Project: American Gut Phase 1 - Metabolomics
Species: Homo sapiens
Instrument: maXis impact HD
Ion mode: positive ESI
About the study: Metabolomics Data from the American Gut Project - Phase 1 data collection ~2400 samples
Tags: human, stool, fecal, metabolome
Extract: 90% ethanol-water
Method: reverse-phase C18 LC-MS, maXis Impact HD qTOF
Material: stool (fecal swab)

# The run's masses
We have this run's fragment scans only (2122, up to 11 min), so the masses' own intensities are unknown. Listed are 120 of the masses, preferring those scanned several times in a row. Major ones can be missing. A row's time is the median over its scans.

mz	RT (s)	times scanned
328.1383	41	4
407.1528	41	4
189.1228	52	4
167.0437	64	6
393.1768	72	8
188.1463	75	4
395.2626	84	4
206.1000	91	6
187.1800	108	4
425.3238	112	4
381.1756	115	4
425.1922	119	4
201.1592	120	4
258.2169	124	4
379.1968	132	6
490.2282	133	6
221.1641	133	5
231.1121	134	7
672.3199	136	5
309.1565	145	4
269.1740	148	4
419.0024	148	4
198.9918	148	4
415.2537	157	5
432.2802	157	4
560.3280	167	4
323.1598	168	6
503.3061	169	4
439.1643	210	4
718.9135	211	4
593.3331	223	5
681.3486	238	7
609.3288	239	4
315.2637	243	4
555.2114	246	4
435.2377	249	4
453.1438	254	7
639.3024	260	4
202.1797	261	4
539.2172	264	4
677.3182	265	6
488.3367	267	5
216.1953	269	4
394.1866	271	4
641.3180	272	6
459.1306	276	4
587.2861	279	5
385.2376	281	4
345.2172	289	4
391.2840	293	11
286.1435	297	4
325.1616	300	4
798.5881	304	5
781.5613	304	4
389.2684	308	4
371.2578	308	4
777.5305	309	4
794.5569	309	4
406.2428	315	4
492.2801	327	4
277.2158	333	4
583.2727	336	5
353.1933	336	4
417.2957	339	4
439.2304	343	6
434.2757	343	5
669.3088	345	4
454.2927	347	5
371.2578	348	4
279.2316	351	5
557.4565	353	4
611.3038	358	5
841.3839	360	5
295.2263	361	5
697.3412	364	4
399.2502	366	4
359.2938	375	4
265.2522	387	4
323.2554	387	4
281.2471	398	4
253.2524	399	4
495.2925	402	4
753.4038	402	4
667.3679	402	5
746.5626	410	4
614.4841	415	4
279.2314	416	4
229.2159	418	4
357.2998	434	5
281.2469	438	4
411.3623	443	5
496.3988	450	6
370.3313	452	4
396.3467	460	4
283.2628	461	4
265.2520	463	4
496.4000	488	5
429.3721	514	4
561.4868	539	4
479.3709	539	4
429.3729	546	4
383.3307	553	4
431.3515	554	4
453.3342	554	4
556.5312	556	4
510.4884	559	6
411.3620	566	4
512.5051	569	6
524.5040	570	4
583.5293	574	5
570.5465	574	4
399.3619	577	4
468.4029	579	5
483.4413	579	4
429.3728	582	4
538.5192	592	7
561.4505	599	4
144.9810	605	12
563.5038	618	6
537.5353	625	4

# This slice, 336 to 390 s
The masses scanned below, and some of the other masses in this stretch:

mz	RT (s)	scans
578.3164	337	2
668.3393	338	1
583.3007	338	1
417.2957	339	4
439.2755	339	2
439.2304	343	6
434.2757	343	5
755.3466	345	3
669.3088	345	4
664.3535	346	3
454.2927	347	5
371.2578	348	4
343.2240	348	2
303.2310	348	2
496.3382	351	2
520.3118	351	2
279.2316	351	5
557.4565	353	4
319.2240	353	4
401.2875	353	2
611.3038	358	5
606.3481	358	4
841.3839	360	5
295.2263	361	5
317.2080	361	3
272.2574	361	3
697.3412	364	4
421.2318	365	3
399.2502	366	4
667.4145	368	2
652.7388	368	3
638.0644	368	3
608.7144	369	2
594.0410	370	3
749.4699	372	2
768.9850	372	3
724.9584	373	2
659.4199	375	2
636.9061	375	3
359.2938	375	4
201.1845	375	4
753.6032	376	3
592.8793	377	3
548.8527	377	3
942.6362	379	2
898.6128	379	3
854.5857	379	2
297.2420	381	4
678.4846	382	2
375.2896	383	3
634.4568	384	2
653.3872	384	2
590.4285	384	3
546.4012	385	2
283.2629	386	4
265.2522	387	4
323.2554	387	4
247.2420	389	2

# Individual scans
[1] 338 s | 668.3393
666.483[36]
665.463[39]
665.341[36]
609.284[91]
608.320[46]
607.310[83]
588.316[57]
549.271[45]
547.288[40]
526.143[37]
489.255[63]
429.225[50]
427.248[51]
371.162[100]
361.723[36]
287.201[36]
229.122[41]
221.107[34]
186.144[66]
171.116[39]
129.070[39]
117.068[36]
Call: Neutral losses: C2H4O2 to 608.320. Fragments with one fitting formula: 171.116 C13H15+, 129.070 C10H9+. No confident formula. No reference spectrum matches.

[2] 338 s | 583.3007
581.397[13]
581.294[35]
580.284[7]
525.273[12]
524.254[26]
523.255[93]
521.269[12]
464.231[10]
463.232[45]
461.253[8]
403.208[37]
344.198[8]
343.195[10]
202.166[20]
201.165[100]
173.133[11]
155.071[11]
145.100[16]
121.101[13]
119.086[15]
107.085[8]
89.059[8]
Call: Fragments with one fitting formula: 173.133 C13H17+, 155.071 C8H11O3+, 121.101 C9H13+, 119.086 C9H11+, 107.085 C8H11+, 89.059 C4H9O2+. No confident formula. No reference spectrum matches.

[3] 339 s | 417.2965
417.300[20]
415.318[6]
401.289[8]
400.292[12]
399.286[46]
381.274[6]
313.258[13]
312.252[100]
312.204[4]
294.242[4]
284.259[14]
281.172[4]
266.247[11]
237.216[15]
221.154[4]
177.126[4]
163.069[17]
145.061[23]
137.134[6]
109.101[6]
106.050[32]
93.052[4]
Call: Ion C21H41N2O6+, likely [M+H]+ of C21H40N2O6; structure open. Likely class: Carboxylic acids and derivatives.
Assigned peaks: 106.050 C3H8NO3+ | 109.101 C8H13+ | 145.061 C5H9N2O3+ | 266.247 C17H32NO+ | 284.259 C17H34NO2+ | 294.242 C18H32NO2+ | 312.252 C18H34NO3+ | 381.274 C21H37N2O4+ (2 H2O lost) | 399.286 C21H39N2O5+ (H2O lost)
Possible structures for C21H40N2O6 [M+H]+ (probability): CCCCCCCCCCCCCC(O)CC(=O)NCC(=O)NC(CO)C(=O)O (in silico): 20% | CC(C)CCCCCCCCCCC(O)CC(=O)NCC(=O)NC(CO)C(=O)O (in silico): 4% | not listed: 76%

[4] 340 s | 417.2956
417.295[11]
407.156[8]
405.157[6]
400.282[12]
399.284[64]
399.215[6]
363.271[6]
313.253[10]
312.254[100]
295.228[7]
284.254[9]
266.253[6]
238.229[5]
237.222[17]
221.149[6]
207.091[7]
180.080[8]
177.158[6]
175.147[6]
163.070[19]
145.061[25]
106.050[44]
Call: Ion C21H41N2O6+, likely [M+H]+ of C21H40N2O6; structure open. Likely class: Carboxylic acids and derivatives.
Assigned peaks: 106.050 C3H8NO3+ | 145.061 C5H9N2O3+ | 163.070 C5H11N2O4+ | 175.147 C13H19+ | 177.158 C8H21N2O2+ | 180.080 C13H10N+ | 221.149 C9H21N2O4+ | 237.222 C16H29O+ | 312.254 C18H34NO3+ | 363.271 C19H39O6+ (C2H2N2 lost) | 399.284 C21H39N2O5+ (H2O lost) | 417.295 C21H41N2O6+ (precursor)
Possible structures for C21H40N2O6 [M+H]+ (probability): CCCCCCCCCCCCCC(O)CC(=O)NCC(=O)NC(CO)C(=O)O (in silico): 20% | CC(C)CCCCCCCCCCC(O)CC(=O)NCC(=O)NC(CO)C(=O)O (in silico): 4% | not listed: 76%

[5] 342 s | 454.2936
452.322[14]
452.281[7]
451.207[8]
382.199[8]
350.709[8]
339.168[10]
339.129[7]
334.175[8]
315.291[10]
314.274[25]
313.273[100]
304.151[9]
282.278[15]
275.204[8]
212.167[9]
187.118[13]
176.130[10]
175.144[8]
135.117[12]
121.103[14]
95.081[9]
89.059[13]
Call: Level 3: LPE 16:0 | C21H44NO7P | [M+H]+.
Assigned peaks: 89.059 C4H9O2+ | 135.117 C10H15+ | 282.278 C18H36NO+ | 304.151 C10H27NO7P+ | 313.273 C19H37O3+ | 382.199 C16H33NO7P+ (C5H12 lost)

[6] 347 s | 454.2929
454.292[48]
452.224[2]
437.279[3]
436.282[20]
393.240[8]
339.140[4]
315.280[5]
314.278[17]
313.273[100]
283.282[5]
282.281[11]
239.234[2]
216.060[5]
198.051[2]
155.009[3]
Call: [M+H]+ of LPE 16:0, C21H44NO7P (rule-based lipid annotation).
Assigned peaks: 313.273 C19H37O3+ | 393.240 C19H38O6P+ (C2H7NO lost) | 436.282 C21H43NO6P+ (H2O lost) | 454.292 C21H45NO7P+ (precursor)

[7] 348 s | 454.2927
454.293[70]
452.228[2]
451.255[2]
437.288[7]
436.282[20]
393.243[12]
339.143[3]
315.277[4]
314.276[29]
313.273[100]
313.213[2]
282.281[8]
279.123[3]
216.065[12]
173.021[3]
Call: Fragments are those of a lysophosphatidylethanolamine. Mass fits LPE 16:0, C21H44NO7P, as [M+H]+. The spectrum gives chain length, not branching or attachment site.
Assigned peaks: 313.273 C19H37O3+ | 436.282 C21H43NO6P+ (H2O lost) | 454.293 C21H45NO7P+ (precursor)

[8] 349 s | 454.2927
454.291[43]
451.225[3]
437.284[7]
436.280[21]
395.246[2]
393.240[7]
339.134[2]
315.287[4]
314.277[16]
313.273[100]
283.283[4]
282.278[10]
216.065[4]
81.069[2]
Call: Fragments are those of a lysophosphatidylethanolamine. Mass fits LPE 16:0, C21H44NO7P, as [M+H]+.
Assigned peaks: 282.278 C18H36NO+ | 313.273 C19H37O3+ | 315.287 C19H39O3+ | 393.240 C19H38O6P+ (C2H7NO lost) | 436.280 C21H43NO6P+ (H2O lost) | 454.291 C21H45NO7P+ (precursor)

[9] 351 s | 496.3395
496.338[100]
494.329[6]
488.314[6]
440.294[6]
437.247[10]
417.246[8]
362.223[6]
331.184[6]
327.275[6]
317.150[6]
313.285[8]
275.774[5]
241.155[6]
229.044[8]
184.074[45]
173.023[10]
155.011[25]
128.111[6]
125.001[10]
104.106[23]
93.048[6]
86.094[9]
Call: Level 3: LPC 16:0 | C24H50NO7P | [M+H]+. The spectrum gives chain length, not branching or attachment site.
Assigned peaks: 104.106 C5H14NO+ | 155.011 C3H8O5P+ | 241.155 C10H26O4P+ | 496.338 C24H51NO7P+ (precursor)

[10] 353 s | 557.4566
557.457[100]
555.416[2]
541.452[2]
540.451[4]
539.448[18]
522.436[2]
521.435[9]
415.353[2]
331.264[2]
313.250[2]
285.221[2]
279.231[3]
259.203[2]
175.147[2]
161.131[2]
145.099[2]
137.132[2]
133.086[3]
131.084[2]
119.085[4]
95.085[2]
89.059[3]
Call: Composition C36H61O4+; not identified further. Likely class: Fatty Acyls.
Assigned peaks: 95.085 C7H11+ | 119.085 C9H11+ | 131.084 C10H11+ | 137.132 C10H17+ | 161.131 C12H17+ | 175.147 C13H19+ | 279.231 C18H31O2+ | 285.221 C20H29O+ | 313.250 C22H33O+ | 331.264 C22H35O2+ | 521.435 C36H57O2+ (2 H2O lost) | 539.448 C36H59O3+ (H2O lost) | 557.457 C36H61O4+ (precursor)

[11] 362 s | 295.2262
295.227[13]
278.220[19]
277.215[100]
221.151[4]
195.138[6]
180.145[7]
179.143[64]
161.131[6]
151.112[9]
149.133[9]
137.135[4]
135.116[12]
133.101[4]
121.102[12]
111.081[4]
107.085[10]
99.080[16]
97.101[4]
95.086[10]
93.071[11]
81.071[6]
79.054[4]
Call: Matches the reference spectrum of FA 18:3;O: C18H30O3, ion [M+H]+. The places of the oxygens and of any double bond are not determined.
Assigned peaks: 81.071 C6H9+ | 93.071 C7H9+ | 95.086 C7H11+ | 99.080 C6H11O+ | 107.085 C8H11+ | 121.102 C9H13+ | 133.101 C10H13+ | 135.116 C10H15+ | 151.112 C10H15O+ | 161.131 C12H17+ | 179.143 C12H19O+ | 195.138 C12H19O2+ | 277.215 C18H29O2+ (H2O lost) | 295.227 C18H31O3+ (precursor)

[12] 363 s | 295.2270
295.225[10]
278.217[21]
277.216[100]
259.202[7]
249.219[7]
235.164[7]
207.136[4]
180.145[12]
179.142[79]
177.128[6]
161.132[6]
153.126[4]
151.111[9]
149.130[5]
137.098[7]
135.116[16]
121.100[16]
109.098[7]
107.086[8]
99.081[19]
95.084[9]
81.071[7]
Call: C18H30O3, seen as [M+H]+: FA 18:3;O. Only the carbons, unsaturation and extra oxygens of the chain are known.
Assigned peaks: 99.081 C6H11O+ | 107.086 C8H11+ | 121.100 C9H13+ | 135.116 C10H15+ | 151.111 C10H15O+ | 153.126 C10H17O+ | 161.132 C12H17+ | 177.128 C12H17O+ | 179.142 C12H19O+ | 277.216 C18H29O2+ (H2O lost) | 295.225 C18H31O3+ (precursor)

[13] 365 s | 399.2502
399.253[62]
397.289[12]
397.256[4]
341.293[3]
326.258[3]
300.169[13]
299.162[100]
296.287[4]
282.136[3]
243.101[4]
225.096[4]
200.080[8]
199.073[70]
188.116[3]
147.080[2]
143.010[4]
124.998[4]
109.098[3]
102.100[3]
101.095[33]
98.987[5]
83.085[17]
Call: Formula C18H39O7P, ion [M+H]+. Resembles Tri(butoxyethyl)phosphate (CCCCOCCOP(=O)(OCCOCCCC)OCCOCCCC) but not peak for peak; possibly an isomer.
Assigned peaks: 83.085 C6H11+ | 101.095 C6H13O+ | 143.010 C2H8O5P+ | 199.073 C6H16O5P+ | 299.162 C12H28O6P+ | 399.253 C18H40O7P+ (precursor)

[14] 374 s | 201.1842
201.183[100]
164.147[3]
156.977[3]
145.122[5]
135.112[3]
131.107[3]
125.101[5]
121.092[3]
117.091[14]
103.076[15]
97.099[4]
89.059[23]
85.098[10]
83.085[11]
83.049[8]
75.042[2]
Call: Composition C12H25O2+; not identified further.
Assigned peaks: 83.049 C5H7O+ | 83.085 C6H11+ | 103.076 C5H11O2+ (C7H14 lost) | 117.091 C6H13O2+ (C6H12 lost) | 131.107 C7H15O2+ (C5H10 lost) | 145.122 C8H17O2+ (C4H8 lost) | 201.183 C12H25O2+ (precursor)

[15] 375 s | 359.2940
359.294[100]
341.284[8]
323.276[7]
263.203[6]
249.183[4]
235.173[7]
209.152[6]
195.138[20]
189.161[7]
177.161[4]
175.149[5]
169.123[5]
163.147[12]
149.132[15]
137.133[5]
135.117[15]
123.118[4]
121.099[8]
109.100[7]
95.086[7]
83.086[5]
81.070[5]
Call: Composition C24H39O2+; not identified further. Likely class: Steroids and steroid derivatives.
Assigned peaks: 81.070 C6H9+ | 83.086 C6H11+ | 95.086 C7H11+ | 109.100 C8H13+ | 135.117 C10H15+ | 137.133 C10H17+ | 149.132 C11H17+ | 163.147 C12H19+ | 169.123 C10H17O2+ | 195.138 C12H19O2+ | 209.152 C13H21O2+ | 249.183 C16H25O2+ | 341.284 C24H37O+ (H2O lost) | 359.294 C24H39O2+ (precursor)

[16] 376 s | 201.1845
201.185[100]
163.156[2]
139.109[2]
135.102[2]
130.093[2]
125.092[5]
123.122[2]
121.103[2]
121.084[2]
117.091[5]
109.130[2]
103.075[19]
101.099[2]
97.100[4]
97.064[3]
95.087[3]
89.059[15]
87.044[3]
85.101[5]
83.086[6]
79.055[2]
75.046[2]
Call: Composition C12H25O2+; not identified further. Likely class: Fatty Acyls.
Assigned peaks: 79.055 C6H7+ | 83.086 C6H11+ | 85.101 C6H13+ | 87.044 C4H7O2+ | 97.064 C6H9O+ | 97.100 C7H13+ | 103.075 C5H11O2+ (C7H14 lost) | 117.091 C6H13O2+ (C6H12 lost) | 201.185 C12H25O2+ (precursor)

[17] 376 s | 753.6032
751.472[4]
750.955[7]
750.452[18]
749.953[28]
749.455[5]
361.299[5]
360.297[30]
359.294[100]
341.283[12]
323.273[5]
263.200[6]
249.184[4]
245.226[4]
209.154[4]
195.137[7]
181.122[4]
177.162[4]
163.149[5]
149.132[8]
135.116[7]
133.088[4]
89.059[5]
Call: Composition C48H81O6+; not identified further. Likely class: Steroids and steroid derivatives.
Assigned peaks: 135.116 C10H15+ | 149.132 C11H17+ | 195.137 C12H19O2+ | 209.154 C13H21O2+ | 245.226 C18H29+ | 249.184 C16H25O2+ | 263.200 C17H27O2+ | 323.273 C24H35+ | 341.283 C24H37O+ | 359.294 C24H39O2+

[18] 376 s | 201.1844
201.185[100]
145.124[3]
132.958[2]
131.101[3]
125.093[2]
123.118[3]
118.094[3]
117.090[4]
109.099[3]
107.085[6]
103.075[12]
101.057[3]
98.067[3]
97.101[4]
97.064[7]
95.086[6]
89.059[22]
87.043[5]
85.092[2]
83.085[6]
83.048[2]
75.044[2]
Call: Composition C12H25O2+; not identified further.
Assigned peaks: 75.044 C3H7O2+ | 83.048 C5H7O+ | 83.085 C6H11+ | 87.043 C4H7O2+ | 95.086 C7H11+ | 97.064 C6H9O+ | 97.101 C7H13+ | 103.075 C5H11O2+ (C7H14 lost) | 107.085 C8H11+ | 117.090 C6H13O2+ (C6H12 lost) | 201.185 C12H25O2+ (precursor)

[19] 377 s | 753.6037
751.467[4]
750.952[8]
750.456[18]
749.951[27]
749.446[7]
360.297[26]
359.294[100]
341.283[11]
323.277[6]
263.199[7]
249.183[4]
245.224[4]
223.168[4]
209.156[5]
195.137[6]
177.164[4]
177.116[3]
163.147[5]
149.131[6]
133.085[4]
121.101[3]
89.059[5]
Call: Composition C48H81O6+; not identified further.
Assigned peaks: 149.131 C11H17+ | 163.147 C12H19+ | 195.137 C12H19O2+ | 223.168 C14H23O2+ | 249.183 C16H25O2+ | 263.199 C17H27O2+ | 341.283 C24H37O+ | 359.294 C24H39O2+

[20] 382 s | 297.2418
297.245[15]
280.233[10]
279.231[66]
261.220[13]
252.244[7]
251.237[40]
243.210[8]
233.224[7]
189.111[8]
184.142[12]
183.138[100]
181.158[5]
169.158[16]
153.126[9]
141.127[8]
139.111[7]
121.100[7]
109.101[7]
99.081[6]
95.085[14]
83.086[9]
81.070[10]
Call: Composition C18H33O3+; not identified further.
Assigned peaks: 81.070 C6H9+ | 83.086 C6H11+ | 95.085 C7H11+ | 109.101 C8H13+ | 121.100 C9H13+ | 139.111 C9H15O+ | 141.127 C9H17O+ | 153.126 C10H17O+ | 169.158 C11H21O+ | 181.158 C12H21O+ | 183.138 C11H19O2+ | 243.210 C18H27+ (3 H2O lost) | 251.237 C17H31O+ (CH2O2 lost) | 261.220 C18H29O+ (2 H2O lost) | 279.231 C18H31O2+ (H2O lost) | 297.245 C18H33O3+ (precursor)

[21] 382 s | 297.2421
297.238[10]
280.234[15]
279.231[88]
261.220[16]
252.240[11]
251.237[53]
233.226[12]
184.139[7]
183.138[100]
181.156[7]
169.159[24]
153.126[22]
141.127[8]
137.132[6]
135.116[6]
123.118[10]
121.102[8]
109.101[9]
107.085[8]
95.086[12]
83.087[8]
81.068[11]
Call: Composition C18H33O3+; not identified further.
Assigned peaks: 81.068 C6H9+ | 95.086 C7H11+ | 107.085 C8H11+ | 109.101 C8H13+ | 135.116 C10H15+ | 137.132 C10H17+ | 141.127 C9H17O+ | 153.126 C10H17O+ | 169.159 C11H21O+ | 183.138 C11H19O2+ | 233.226 C17H29+ (CH2O2 + H2O lost) | 251.237 C17H31O+ (CH2O2 lost) | 261.220 C18H29O+ (2 H2O lost) | 279.231 C18H31O2+ (H2O lost) | 297.238 C18H33O3+ (precursor)

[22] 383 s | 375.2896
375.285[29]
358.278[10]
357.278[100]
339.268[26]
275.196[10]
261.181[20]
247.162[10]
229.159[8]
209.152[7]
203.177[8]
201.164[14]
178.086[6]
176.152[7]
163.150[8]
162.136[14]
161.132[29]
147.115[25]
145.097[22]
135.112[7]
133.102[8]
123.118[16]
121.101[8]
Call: Composition C24H39O3+; not identified further.
Assigned peaks: 121.101 C9H13+ | 133.102 C10H13+ | 147.115 C11H15+ | 161.132 C12H17+ | 201.164 C15H21+ | 209.152 C13H21O2+ | 229.159 C16H21O+ | 339.268 C24H35O+ (2 H2O lost) | 357.278 C24H37O2+ (H2O lost) | 375.285 C24H39O3+ (precursor)
Possible structures for C24H38O3 [M+H]+ (probability): CC1CCC(=O)OC12CCC1C3CCC4CC(O)CCC4(C)C3CCC12C: 6% | CC(CCC(=O)O)C1CCC2C3CCC4CCCCC4(C)C3CC(=O)C12C: 5% | not listed: 89%

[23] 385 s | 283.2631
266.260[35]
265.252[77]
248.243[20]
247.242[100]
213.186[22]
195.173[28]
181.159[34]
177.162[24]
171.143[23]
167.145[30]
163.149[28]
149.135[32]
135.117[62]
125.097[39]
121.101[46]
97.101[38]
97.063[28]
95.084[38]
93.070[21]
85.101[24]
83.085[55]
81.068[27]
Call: Composition C18H35O2+; not identified further.
Assigned peaks: 83.085 C6H11+ | 85.101 C6H13+ | 93.070 C7H9+ | 95.084 C7H11+ | 97.101 C7H13+ | 121.101 C9H13+ | 125.097 C8H13O+ | 135.117 C10H15+ | 195.173 C13H23O+ (C5H12O lost) | 247.242 C18H31+ (2 H2O lost) | 265.252 C18H33O+ (H2O lost)

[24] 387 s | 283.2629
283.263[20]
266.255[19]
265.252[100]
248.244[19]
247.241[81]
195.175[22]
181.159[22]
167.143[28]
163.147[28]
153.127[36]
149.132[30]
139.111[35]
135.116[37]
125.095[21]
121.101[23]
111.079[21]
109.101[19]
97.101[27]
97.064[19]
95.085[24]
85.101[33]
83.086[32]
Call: Composition C18H35O2+; not identified further.
Assigned peaks: 83.086 C6H11+ | 85.101 C6H13+ | 95.085 C7H11+ | 97.064 C6H9O+ | 97.101 C7H13+ | 109.101 C8H13+ | 111.079 C7H11O+ | 121.101 C9H13+ | 125.095 C8H13O+ | 135.116 C10H15+ | 139.111 C9H15O+ | 149.132 C11H17+ | 153.127 C10H17O+ | 167.143 C11H19O+ | 181.159 C12H21O+ | 195.175 C13H23O+ (C5H12O lost) | 247.241 C18H31+ (2 H2O lost) | 265.252 C18H33O+ (H2O lost) | 283.263 C18H35O2+ (precursor)

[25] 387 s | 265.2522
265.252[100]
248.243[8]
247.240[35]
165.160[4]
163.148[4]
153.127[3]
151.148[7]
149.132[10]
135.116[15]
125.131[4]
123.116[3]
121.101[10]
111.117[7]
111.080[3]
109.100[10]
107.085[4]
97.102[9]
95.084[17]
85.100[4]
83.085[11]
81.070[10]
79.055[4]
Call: Composition C18H33O+; not identified further.
Assigned peaks: 81.070 C6H9+ | 83.085 C6H11+ | 85.100 C6H13+ | 95.084 C7H11+ | 107.085 C8H11+ | 109.100 C8H13+ | 111.080 C7H11O+ | 111.117 C8H15+ | 121.101 C9H13+ | 123.116 C9H15+ | 125.131 C9H17+ | 135.116 C10H15+ | 149.132 C11H17+ | 151.148 C11H19+ | 153.127 C10H17O+ | 163.148 C12H19+ | 247.240 C18H31+ (H2O lost) | 265.252 C18H33O+ (precursor)

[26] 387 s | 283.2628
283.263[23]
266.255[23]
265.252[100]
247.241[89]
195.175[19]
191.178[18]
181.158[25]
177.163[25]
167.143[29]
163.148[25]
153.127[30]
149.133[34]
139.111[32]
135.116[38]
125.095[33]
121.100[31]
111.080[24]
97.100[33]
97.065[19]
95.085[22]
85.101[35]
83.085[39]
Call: Composition C18H35O2+; not identified further.
Assigned peaks: 83.085 C6H11+ | 85.101 C6H13+ | 95.085 C7H11+ | 97.065 C6H9O+ | 97.100 C7H13+ | 111.080 C7H11O+ | 121.100 C9H13+ | 125.095 C8H13O+ | 135.116 C10H15+ | 139.111 C9H15O+ | 149.133 C11H17+ | 153.127 C10H17O+ | 167.143 C11H19O+ | 181.158 C12H21O+ | 195.175 C13H23O+ (C5H12O lost) | 247.241 C18H31+ (2 H2O lost) | 265.252 C18H33O+ (H2O lost) | 283.263 C18H35O2+ (precursor)

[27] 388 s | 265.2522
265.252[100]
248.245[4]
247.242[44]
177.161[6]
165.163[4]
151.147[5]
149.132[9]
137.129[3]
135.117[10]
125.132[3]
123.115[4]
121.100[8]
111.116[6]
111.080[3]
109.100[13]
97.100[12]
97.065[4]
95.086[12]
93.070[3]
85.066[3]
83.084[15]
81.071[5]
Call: Composition C18H33O+; not identified further.
Assigned peaks: 83.084 C6H11+ | 85.066 C5H9O+ | 93.070 C7H9+ | 95.086 C7H11+ | 97.065 C6H9O+ | 97.100 C7H13+ | 109.100 C8H13+ | 111.080 C7H11O+ | 111.116 C8H15+ | 121.100 C9H13+ | 123.115 C9H15+ | 125.132 C9H17+ | 135.117 C10H15+ | 149.132 C11H17+ | 151.147 C11H19+ | 165.163 C12H21+ | 247.242 C18H31+ (H2O lost) | 265.252 C18H33O+ (precursor)

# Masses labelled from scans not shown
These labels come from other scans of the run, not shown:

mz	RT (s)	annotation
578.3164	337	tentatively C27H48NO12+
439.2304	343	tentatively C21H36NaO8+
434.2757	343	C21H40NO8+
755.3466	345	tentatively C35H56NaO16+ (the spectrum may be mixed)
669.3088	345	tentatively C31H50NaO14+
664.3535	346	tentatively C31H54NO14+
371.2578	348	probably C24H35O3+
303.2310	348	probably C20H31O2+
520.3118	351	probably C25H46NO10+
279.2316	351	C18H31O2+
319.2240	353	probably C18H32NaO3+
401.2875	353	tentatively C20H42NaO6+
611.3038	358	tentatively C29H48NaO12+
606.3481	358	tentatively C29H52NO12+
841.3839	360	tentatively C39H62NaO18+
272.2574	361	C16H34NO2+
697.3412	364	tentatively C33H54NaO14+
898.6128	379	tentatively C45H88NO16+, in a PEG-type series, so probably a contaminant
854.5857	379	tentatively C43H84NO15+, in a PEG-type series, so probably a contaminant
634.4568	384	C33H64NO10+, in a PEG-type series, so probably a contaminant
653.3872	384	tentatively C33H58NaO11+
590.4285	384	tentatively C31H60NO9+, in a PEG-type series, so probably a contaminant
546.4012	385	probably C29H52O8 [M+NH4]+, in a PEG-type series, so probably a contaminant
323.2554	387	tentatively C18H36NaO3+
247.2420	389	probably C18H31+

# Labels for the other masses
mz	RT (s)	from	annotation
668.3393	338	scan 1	unassigned
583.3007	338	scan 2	unassigned
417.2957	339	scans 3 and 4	probably C21H40N2O6 [M+H]+
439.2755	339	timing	probably [M+Na]+ of the molecule that gives 417.2957 (C21H40N2O6)
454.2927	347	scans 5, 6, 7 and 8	LPE 16:0, C21H44NO7P [M+H]+
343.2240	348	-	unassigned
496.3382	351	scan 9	LPC 16:0, C24H50NO7P [M+H]+
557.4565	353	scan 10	C36H61O4+
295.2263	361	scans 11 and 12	putatively FA 18:3;O, C18H30O3 [M+H]+
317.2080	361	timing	probably [M+Na]+ of the molecule that gives 295.2263 (putatively FA 18:3;O)
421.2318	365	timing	probably [M+Na]+ of the molecule that gives 399.2502 (tentatively Tri(butoxyethyl)phosphate or an isomer), usually a lab contaminant
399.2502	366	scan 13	tentatively Tri(butoxyethyl)phosphate or an isomer, C18H39O7P [M+H]+, usually a lab contaminant
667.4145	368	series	likely a PEG-type polymer or detergent, in a series with steps of C2H4O
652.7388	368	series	likely a PEG-type polymer or detergent, in a series with steps of C2H4O
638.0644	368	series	likely a PEG-type polymer or detergent, in a series with steps of C2H4O
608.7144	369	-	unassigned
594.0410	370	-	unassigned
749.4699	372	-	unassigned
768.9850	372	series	likely a PEG-type polymer or detergent, in a series with steps of C2H4O
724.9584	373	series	likely a PEG-type polymer or detergent, in a series with steps of C2H4O
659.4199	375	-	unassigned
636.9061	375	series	likely a PEG-type polymer or detergent, in a series with steps of C2H4O
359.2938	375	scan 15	C24H39O2+
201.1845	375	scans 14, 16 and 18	C12H25O2+
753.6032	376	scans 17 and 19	C48H81O6+
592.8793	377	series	likely a PEG-type polymer or detergent, in a series with steps of C2H4O
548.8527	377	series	likely a PEG-type polymer or detergent, in a series with steps of C2H4O
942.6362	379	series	likely a PEG-type polymer or detergent, in a series with steps of C2H4O
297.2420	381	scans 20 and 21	C18H33O3+
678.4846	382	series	likely a PEG-type polymer or detergent, in a series with steps of C2H4O
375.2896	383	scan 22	C24H39O3+
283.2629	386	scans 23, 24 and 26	C18H35O2+
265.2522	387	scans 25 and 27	C18H33O+

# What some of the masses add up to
- At 339 s, 2 masses probably come from one molecule, C21H40N2O6: 417.2957 [M+H]+ and 439.2755 [M+Na]+.
- At 361 s, 2 masses probably come from one molecule, putatively FA 18:3;O (C18H30O3): 295.2263 [M+H]+ and 317.2080 [M+Na]+.
- At 366 s, 2 masses probably come from one molecule, tentatively Tri(butoxyethyl)phosphate or an isomer (C18H39O7P), usually a lab contaminant: 399.2502 [M+H]+ and 421.2318 [M+Na]+.